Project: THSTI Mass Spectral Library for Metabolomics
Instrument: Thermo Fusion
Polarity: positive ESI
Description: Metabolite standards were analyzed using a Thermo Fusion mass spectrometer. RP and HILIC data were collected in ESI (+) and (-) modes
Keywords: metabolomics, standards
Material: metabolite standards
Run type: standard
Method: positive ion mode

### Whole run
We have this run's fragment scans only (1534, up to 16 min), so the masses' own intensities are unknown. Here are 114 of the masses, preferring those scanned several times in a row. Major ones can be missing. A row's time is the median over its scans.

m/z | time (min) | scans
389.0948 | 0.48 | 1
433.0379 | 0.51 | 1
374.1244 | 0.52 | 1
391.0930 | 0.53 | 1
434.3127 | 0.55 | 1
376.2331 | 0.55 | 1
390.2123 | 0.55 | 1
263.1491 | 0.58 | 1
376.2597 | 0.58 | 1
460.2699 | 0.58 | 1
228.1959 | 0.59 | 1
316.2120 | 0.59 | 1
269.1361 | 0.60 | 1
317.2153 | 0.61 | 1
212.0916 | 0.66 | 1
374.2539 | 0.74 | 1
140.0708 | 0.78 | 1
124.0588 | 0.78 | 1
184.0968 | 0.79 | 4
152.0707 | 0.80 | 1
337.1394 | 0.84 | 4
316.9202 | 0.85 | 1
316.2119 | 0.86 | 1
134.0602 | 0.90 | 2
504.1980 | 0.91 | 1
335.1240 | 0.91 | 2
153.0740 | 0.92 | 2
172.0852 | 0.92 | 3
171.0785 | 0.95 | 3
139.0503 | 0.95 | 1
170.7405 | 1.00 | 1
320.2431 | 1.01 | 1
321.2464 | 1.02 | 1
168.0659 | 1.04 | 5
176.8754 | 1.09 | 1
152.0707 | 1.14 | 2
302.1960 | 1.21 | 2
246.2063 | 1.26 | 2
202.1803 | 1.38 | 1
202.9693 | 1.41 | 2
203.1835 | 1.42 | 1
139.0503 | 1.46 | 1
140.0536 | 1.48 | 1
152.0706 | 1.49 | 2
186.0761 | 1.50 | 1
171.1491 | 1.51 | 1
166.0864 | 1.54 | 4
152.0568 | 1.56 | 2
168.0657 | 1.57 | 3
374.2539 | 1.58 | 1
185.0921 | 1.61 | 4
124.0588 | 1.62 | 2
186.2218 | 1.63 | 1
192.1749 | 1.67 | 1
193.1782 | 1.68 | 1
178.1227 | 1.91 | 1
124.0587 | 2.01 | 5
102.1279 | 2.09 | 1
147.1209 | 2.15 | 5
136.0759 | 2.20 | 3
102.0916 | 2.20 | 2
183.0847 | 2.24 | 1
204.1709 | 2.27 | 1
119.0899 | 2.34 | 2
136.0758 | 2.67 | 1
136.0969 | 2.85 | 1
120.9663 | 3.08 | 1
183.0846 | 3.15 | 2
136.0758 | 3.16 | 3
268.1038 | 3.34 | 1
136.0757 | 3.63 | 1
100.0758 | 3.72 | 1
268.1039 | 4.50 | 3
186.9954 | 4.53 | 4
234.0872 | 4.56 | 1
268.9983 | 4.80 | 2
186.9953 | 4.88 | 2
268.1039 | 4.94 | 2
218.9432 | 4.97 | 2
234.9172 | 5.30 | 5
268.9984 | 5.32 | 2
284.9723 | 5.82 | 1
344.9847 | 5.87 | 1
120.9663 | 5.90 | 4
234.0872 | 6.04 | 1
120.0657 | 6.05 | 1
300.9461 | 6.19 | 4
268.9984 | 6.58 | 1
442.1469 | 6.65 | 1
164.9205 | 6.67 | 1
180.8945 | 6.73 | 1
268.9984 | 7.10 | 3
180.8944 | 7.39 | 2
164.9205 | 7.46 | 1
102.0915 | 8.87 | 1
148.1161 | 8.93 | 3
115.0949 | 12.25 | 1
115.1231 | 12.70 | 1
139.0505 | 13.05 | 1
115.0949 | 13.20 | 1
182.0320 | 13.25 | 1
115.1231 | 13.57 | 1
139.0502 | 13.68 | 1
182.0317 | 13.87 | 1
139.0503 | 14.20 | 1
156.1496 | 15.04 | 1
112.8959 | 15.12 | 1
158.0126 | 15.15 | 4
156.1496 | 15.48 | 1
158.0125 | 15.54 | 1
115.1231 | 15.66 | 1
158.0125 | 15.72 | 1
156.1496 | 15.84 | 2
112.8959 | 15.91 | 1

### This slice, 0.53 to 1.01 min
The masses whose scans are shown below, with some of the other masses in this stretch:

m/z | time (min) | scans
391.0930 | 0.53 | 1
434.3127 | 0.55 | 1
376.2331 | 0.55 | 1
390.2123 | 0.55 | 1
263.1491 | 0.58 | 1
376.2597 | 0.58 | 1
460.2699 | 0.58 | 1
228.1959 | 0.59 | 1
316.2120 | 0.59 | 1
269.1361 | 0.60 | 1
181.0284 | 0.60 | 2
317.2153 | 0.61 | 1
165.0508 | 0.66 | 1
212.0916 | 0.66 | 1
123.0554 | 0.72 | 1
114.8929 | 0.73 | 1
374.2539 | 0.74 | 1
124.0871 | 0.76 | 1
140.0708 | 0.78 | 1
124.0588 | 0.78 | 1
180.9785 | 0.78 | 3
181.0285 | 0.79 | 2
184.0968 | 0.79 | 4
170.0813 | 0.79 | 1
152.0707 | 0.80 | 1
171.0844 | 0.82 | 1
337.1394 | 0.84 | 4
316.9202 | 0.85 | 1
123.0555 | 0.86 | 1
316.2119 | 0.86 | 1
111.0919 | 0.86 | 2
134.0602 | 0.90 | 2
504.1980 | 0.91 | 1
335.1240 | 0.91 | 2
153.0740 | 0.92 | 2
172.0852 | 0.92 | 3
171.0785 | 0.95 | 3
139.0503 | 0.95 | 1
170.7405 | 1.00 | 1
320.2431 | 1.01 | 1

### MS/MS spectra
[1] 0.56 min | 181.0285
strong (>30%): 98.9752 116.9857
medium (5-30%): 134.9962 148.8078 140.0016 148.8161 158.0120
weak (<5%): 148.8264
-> Likely inorganic or metal-containing ion.

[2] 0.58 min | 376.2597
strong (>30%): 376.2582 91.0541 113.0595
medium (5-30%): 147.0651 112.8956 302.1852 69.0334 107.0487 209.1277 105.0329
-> Tentative composition C21H34N3O3+.
Peaks:
- 376.2582: C21H34N3O3+ (precursor)
- 302.1852: C17H24N3O2+ (C4H10O lost)
- 209.1277: C11H17N2O2+
- 113.0595: C6H9O2+
- 107.0487: C7H7O+
- 105.0329: C7H5O+
- 91.0541: C7H7+
- 69.0334: C4H5O+

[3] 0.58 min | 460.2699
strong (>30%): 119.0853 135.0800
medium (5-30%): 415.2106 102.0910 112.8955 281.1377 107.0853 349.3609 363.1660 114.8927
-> Tentative composition C26H38NO6+. This scan alone may not settle the call.
Peaks:
- 415.2106: C24H31O6+ (C2H7N lost)
- 281.1377: C15H21O5+
- 135.0800: C9H11O+
- 119.0853: C9H11+
- 107.0853: C8H11+
- 102.0910: C5H12NO+

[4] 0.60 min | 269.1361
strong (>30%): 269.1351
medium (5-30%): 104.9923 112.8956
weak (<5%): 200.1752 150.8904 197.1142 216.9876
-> Tentative composition C12H22NaO5+. Another ion of the same compound would help confirm this.

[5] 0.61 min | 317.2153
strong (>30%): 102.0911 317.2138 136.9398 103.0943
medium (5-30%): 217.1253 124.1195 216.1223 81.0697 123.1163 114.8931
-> C16H30NO5+; most likely C16H29NO5 as [M+H]+. No structure assigned. The selected precursor is its M+1 isotope peak.

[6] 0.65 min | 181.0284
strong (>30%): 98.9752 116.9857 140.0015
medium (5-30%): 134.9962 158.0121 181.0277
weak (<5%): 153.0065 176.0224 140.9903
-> Probably not a sample metabolite as such: calcium adduct ion, CaC6H9N2O2+.

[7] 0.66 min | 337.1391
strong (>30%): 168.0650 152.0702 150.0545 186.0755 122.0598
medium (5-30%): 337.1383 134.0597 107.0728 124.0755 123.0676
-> Tentative composition C16H21N2O6+.
Peaks:
- 337.1383: C16H21N2O6+ (precursor)
- 186.0755: C8H12NO4+
- 168.0650: C8H10NO3+
- 152.0702: C8H10NO2+
- 150.0545: C8H8NO2+
- 134.0597: C8H8NO+
- 124.0755: C7H10NO+
- 122.0598: C7H8NO+
- 107.0728: C7H9N+•
Chance of each structure for C16H20N2O6 [M+H]+:
- Cc1ncc(COc2c(CO)ncc(CO)c2CO)c(CO)c1O (in silico), p=10%
- Cc1ncc(CO)c(COc2c(CO)ncc(CO)c2CO)c1O (in silico), p=5%
- something else, p=85%

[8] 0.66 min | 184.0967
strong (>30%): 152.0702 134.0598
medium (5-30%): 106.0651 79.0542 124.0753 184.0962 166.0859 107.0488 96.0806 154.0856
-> C9H14NO3+; most likely C9H13NO3 as [M+H]+. No structure assigned.
Peaks:
- 184.0962: C9H14NO3+ (precursor)
- 166.0859: C9H12NO2+ (H2O lost)
- 154.0856: C8H12NO2+ (CH2O lost)
- 152.0702: C8H10NO2+ (CH4O lost)
- 134.0598: C8H8NO+
- 124.0753: C7H10NO+ (C2H4O2 lost)
- 107.0488: C7H7O+ (C2H7NO2 lost)
- 106.0651: C7H8N+ (C2H6O3 lost)
- 96.0806: C6H10N+ (C3H4O3 lost)
- 79.0542: C6H7+
Chance of each structure for C9H13NO3 [M+H]+:
- Ginkgotoxin, COCc1c(CO)cnc(C)c1O, p=18%
- something else, p=82%

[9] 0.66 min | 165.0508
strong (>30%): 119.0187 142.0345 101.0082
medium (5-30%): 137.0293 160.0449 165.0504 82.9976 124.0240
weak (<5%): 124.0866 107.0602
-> Probably not a sample metabolite as such: magnesium adduct ion, MgC6H9N2O2+.

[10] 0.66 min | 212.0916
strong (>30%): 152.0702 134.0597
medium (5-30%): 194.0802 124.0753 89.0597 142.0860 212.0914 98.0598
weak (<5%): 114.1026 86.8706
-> C10H14NO4+; most likely C10H13NO4 as [M+H]+. No structure assigned.
Peaks:
- 212.0914: C10H14NO4+ (precursor)
- 194.0802: C10H12NO3+ (H2O lost)
- 152.0702: C8H10NO2+ (C2H4O2 lost)
- 142.0860: C7H12NO2+ (C3H2O2 lost)
- 134.0597: C8H8NO+ (C2H6O3 lost)
- 124.0753: C7H10NO+ (C3H4O3 lost)
- 98.0598: C5H8NO+
- 89.0597: C4H9O2+
Chance of each structure for C10H13NO4 [M+H]+:
- CC(=O)OCc1c(CO)cnc(C)c1O, p=8%
- CC(=O)OCc1cnc(C)c(O)c1CO (in silico), p=3%
- something else, p=89%

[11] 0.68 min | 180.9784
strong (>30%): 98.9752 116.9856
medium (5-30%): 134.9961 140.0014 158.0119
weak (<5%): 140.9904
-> Likely inorganic or metal-containing ion.

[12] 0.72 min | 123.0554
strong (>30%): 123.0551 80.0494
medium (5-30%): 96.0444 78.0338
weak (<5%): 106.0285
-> Likely Nicotinamide, NC(=O)c1cccnc1 (C6H6N2O, [M+H]+). Likely class: Pyridines and derivatives.
Peaks:
- 123.0551: C6H7N2O+ (precursor)
- 106.0285: C6H4NO+ (NH3 lost)
- 96.0444: C5H6NO+ (HCN lost)
- 80.0494: C5H6N+ (HNCO lost)
- 78.0338: C5H4N+ (CH3NO lost)
Chance of each structure for C6H6N2O [M+H]+:
- Nicotinamide, NC(=O)c1cccnc1, p=90%
- something else, p=10%

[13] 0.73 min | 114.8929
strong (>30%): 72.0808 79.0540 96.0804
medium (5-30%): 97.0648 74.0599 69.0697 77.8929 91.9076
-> No annotation.

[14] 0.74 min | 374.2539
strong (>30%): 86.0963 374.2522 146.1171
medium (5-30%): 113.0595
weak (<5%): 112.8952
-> Candidate ion formulas, none certain: C19H36NO6+ 0.84. Under C19H36NO6+: assigned ions: 146.1171 C7H16NO2+, 113.0595 C6H9O2+, 86.0963 C5H12N+.

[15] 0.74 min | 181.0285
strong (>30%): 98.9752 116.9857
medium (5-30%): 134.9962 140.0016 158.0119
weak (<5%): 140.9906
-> Probably not a sample metabolite as such: calcium adduct ion, CaC6H9N2O2+.

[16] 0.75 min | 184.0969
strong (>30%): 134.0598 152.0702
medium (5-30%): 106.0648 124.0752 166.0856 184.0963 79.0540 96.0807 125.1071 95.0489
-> Neutral formula C9H13NO3 ([M+H]+); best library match Ginkgotoxin, SMILES COCc1c(CO)cnc(C)c1O. Class: Organoheterocyclic compounds > Pyridines and derivatives.
Peaks:
- 184.0963: C9H14NO3+ (precursor)
- 152.0702: C8H10NO2+ (CH4O lost)
- 134.0598: C8H8NO+
- 124.0752: C7H10NO+ (C2H4O2 lost)
- 106.0648: C7H8N+ (C2H6O3 lost)
- 96.0807: C6H10N+ (C3H4O3 lost)
- 95.0489: C6H7O+ (C3H7NO2 lost)
- 79.0540: C6H7+

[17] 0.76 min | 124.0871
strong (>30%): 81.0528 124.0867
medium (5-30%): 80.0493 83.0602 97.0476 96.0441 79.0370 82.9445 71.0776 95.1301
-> C6H10N3+; most likely C6H9N3 as [M+H]+. No structure assigned.

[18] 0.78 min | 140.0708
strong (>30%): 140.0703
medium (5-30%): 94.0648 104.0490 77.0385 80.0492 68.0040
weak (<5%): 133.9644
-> C7H10NO2+; most likely C7H9NO2 as [M+H]+. No structure assigned.
Peaks:
- 140.0703: C7H10NO2+ (precursor)
- 104.0490: C7H6N+ (2 H2O lost)
- 94.0648: C6H8N+ (CH2O2 lost)
- 80.0492: C5H6N+ (C2H4O2 lost)
- 77.0385: C6H5+ (CH5NO2 lost)

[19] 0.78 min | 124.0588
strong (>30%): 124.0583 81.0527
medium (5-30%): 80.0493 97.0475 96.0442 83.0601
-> The ion is C6H7N2O+. The selected precursor is its M+1 isotope peak.

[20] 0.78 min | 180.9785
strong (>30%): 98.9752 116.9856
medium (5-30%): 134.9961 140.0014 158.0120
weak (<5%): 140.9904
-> Likely inorganic or metal-containing ion.

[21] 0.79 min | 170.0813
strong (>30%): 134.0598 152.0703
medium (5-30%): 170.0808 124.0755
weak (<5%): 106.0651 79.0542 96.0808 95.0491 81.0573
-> pyridoxine, C8H11NO3, [M+H]+, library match (level 2). SMILES Cc1ncc(CO)c(CO)c1O. Compound class: Organoheterocyclic compounds > Pyridines and derivatives.
Peaks:
- 170.0808: C8H12NO3+ (precursor)
- 152.0703: C8H10NO2+ (H2O lost)
- 134.0598: C8H8NO+ (2 H2O lost)
- 124.0755: C7H10NO+ (CH2O2 lost)
- 106.0651: C7H8N+ (CH2O2 + H2O lost)
- 96.0808: C6H10N+ (C2H2O3 lost)
- 79.0542: C6H7+ (C2H5NO3 lost)

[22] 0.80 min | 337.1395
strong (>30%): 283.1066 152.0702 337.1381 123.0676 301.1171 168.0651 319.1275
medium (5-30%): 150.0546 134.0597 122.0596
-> C16H21N2O6+; most likely C16H20N2O6 as [M+H]+. No structure assigned. Likely class: Pyridines and derivatives.
Peaks:
- 337.1381: C16H21N2O6+ (precursor)
- 319.1275: C16H19N2O5+ (H2O lost)
- 301.1171: C16H17N2O4+ (2 H2O lost)
- 283.1066: C16H15N2O3+ (3 H2O lost)
- 168.0651: C8H10NO3+
- 152.0702: C8H10NO2+
- 150.0546: C8H8NO2+
- 134.0597: C8H8NO+
- 123.0676: C7H9NO+•
- 122.0596: C7H8NO+

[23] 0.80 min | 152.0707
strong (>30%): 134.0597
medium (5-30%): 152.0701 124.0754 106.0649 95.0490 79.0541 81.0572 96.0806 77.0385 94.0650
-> The ion is C8H10NO2+.
Peaks:
- 152.0701: C8H10NO2+ (precursor)
- 134.0597: C8H8NO+ (H2O lost)
- 124.0754: C7H10NO+ (CO lost)
- 106.0649: C7H8N+ (CH2O2 lost)
- 96.0806: C6H10N+ (C2O2 lost)
- 95.0490: C6H7O+ (C2H3NO lost)
- 94.0650: C6H8N+ (C2H2O2 lost)
- 79.0541: C6H7+ (C2H3NO2 lost)
- 77.0385: C6H5+ (C2H5NO2 lost)

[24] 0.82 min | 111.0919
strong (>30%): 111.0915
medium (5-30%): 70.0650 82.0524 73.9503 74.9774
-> The ion is C6H11N2+.
Peaks:
- 111.0915: C6H11N2+ (precursor)
- 70.0650: C4H8N+ (C2H3N lost)

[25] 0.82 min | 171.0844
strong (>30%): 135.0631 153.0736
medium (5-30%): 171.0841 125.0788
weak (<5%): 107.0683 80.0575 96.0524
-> Tentative composition C8H12NO3+. The selected precursor is its M+1 isotope peak.

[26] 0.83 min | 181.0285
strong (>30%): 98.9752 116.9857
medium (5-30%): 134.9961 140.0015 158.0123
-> Probably not a sample metabolite as such: calcium adduct ion, CaC6H9N2O2+.

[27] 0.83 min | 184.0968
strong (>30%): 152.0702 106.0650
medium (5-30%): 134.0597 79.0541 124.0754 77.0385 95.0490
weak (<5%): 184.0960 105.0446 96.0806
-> C9H14NO3+; most likely C9H13NO3 as [M+H]+. No structure assigned. Likely class: Pyridines and derivatives.
Peaks:
- 184.0960: C9H14NO3+ (precursor)
- 152.0702: C8H10NO2+ (CH4O lost)
- 134.0597: C8H8NO+
- 124.0754: C7H10NO+ (C2H4O2 lost)
- 106.0650: C7H8N+ (C2H6O3 lost)
- 95.0490: C6H7O+ (C3H7NO2 lost)
- 79.0541: C6H7+
- 77.0385: C6H5+
Chance of each structure for C9H13NO3 [M+H]+:
- Ginkgotoxin, COCc1c(CO)cnc(C)c1O, p=19%
- something else, p=81%

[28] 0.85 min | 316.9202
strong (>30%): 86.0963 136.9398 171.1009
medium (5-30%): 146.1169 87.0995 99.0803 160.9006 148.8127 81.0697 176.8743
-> Likely inorganic or metal-containing ion. This scan alone may not settle the call.

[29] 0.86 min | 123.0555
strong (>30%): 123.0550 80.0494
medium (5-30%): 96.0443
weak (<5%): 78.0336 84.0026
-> The ion is C6H7N2O+. Likely class: Pyridines and derivatives. Possibly formed in the source.
Peaks:
- 123.0550: C6H7N2O+ (precursor)
- 96.0443: C5H6NO+ (HCN lost)
- 80.0494: C5H6N+ (HNCO lost)
- 78.0336: C5H4N+ (CH3NO lost)

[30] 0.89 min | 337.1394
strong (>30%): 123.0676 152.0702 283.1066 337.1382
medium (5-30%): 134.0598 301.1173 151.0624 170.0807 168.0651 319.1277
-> C16H21N2O6+; most likely C16H20N2O6 as [M+H]+. No structure assigned. Likely class: Pyridines and derivatives.
Peaks:
- 337.1382: C16H21N2O6+ (precursor)
- 319.1277: C16H19N2O5+ (H2O lost)
- 301.1173: C16H17N2O4+ (2 H2O lost)
- 283.1066: C16H15N2O3+ (3 H2O lost)
- 170.0807: C8H12NO3+
- 168.0651: C8H10NO3+
- 152.0702: C8H10NO2+
- 151.0624: C8H9NO2+•
- 134.0598: C8H8NO+
- 123.0676: C7H9NO+•

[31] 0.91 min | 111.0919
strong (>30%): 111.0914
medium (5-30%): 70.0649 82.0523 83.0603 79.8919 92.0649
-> The ion is C6H11N2+.
Peaks:
- 111.0914: C6H11N2+ (precursor)
- 83.0603: C4H7N2+ (C2H4 lost)
- 70.0649: C4H8N+ (C2H3N lost)

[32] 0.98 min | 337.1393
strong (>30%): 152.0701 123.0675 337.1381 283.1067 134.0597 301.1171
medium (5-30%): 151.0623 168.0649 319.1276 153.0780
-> C16H21N2O6+; most likely C16H20N2O6 as [M+H]+. No structure assigned. Likely class: Pyridines and derivatives.
Peaks:
- 337.1381: C16H21N2O6+ (precursor)
- 319.1276: C16H19N2O5+ (H2O lost)
- 301.1171: C16H17N2O4+ (2 H2O lost)
- 283.1067: C16H15N2O3+ (3 H2O lost)
- 168.0649: C8H10NO3+
- 153.0780: C8H11NO2+•
- 152.0701: C8H10NO2+
- 151.0623: C8H9NO2+•
- 134.0597: C8H8NO+
- 123.0675: C7H9NO+•

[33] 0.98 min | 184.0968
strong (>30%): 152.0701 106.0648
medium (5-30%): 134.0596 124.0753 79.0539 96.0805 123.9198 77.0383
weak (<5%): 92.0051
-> C9H14NO3+; most likely C9H13NO3 as [M+H]+. No structure assigned.
Peaks:
- 152.0701: C8H10NO2+ (CH4O lost)
- 134.0596: C8H8NO+
- 124.0753: C7H10NO+ (C2H4O2 lost)
- 106.0648: C7H8N+ (C2H6O3 lost)
- 96.0805: C6H10N+ (C3H4O3 lost)
- 79.0539: C6H7+
- 77.0383: C6H5+
Chance of each structure for C9H13NO3 [M+H]+:
- Ginkgotoxin, COCc1c(CO)cnc(C)c1O, p=19%
- something else, p=81%

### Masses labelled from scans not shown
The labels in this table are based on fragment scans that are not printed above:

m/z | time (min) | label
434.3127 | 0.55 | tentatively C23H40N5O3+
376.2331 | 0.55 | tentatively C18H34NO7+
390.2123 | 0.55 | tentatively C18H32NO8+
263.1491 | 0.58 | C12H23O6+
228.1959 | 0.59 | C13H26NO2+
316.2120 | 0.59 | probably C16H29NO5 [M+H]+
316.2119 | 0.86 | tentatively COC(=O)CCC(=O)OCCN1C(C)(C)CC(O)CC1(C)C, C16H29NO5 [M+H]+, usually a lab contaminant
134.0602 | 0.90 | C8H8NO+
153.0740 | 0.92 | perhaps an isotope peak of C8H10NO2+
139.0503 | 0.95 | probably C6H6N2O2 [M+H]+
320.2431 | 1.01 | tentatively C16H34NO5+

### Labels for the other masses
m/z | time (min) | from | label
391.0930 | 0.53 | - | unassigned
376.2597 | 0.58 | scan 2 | tentatively C21H34N3O3+
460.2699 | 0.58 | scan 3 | tentatively C26H38NO6+
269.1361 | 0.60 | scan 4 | tentatively C12H22NaO5+
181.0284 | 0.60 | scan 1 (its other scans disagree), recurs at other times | probably an inorganic or metal-containing ion (perhaps background, or a peak's tail)
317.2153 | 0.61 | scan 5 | perhaps an isotope peak of C16H30NO5+
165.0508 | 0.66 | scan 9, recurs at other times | probably a magnesium adduct ion (perhaps background, or a peak's tail)
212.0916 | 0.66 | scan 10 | probably C10H13NO4 [M+H]+
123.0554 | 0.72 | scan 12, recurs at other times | likely Nicotinamide, C6H6N2O [M+H]+ (perhaps background, or a peak's tail)
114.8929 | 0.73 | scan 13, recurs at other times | unassigned (perhaps background, or a peak's tail)
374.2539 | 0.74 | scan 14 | unassigned
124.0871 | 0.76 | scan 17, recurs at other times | probably C6H9N3 [M+H]+ (perhaps background, or a peak's tail)
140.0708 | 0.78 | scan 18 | probably C7H9NO2 [M+H]+
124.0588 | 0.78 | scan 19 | perhaps an isotope peak of C6H7N2O+
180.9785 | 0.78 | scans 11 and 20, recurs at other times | probably an inorganic or metal-containing ion (perhaps background, or a peak's tail)
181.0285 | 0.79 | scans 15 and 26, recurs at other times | probably a calcium adduct ion (perhaps background, or a peak's tail)
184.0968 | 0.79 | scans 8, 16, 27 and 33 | putatively Ginkgotoxin, C9H13NO3 [M+H]+
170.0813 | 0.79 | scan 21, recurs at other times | putatively pyridoxine, C8H11NO3 [M+H]+ (perhaps background, or a peak's tail)
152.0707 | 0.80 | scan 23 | C8H10NO2+
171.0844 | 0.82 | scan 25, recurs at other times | perhaps an isotope peak of C8H12NO3+ (perhaps background, or a peak's tail)
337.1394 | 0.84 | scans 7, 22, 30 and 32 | probably C16H20N2O6 [M+H]+
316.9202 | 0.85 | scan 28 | probably an inorganic or metal-containing ion
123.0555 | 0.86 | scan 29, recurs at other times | C6H7N2O+ (perhaps background, or a peak's tail)
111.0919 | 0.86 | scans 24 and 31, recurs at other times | C6H11N2+ (perhaps background, or a peak's tail)
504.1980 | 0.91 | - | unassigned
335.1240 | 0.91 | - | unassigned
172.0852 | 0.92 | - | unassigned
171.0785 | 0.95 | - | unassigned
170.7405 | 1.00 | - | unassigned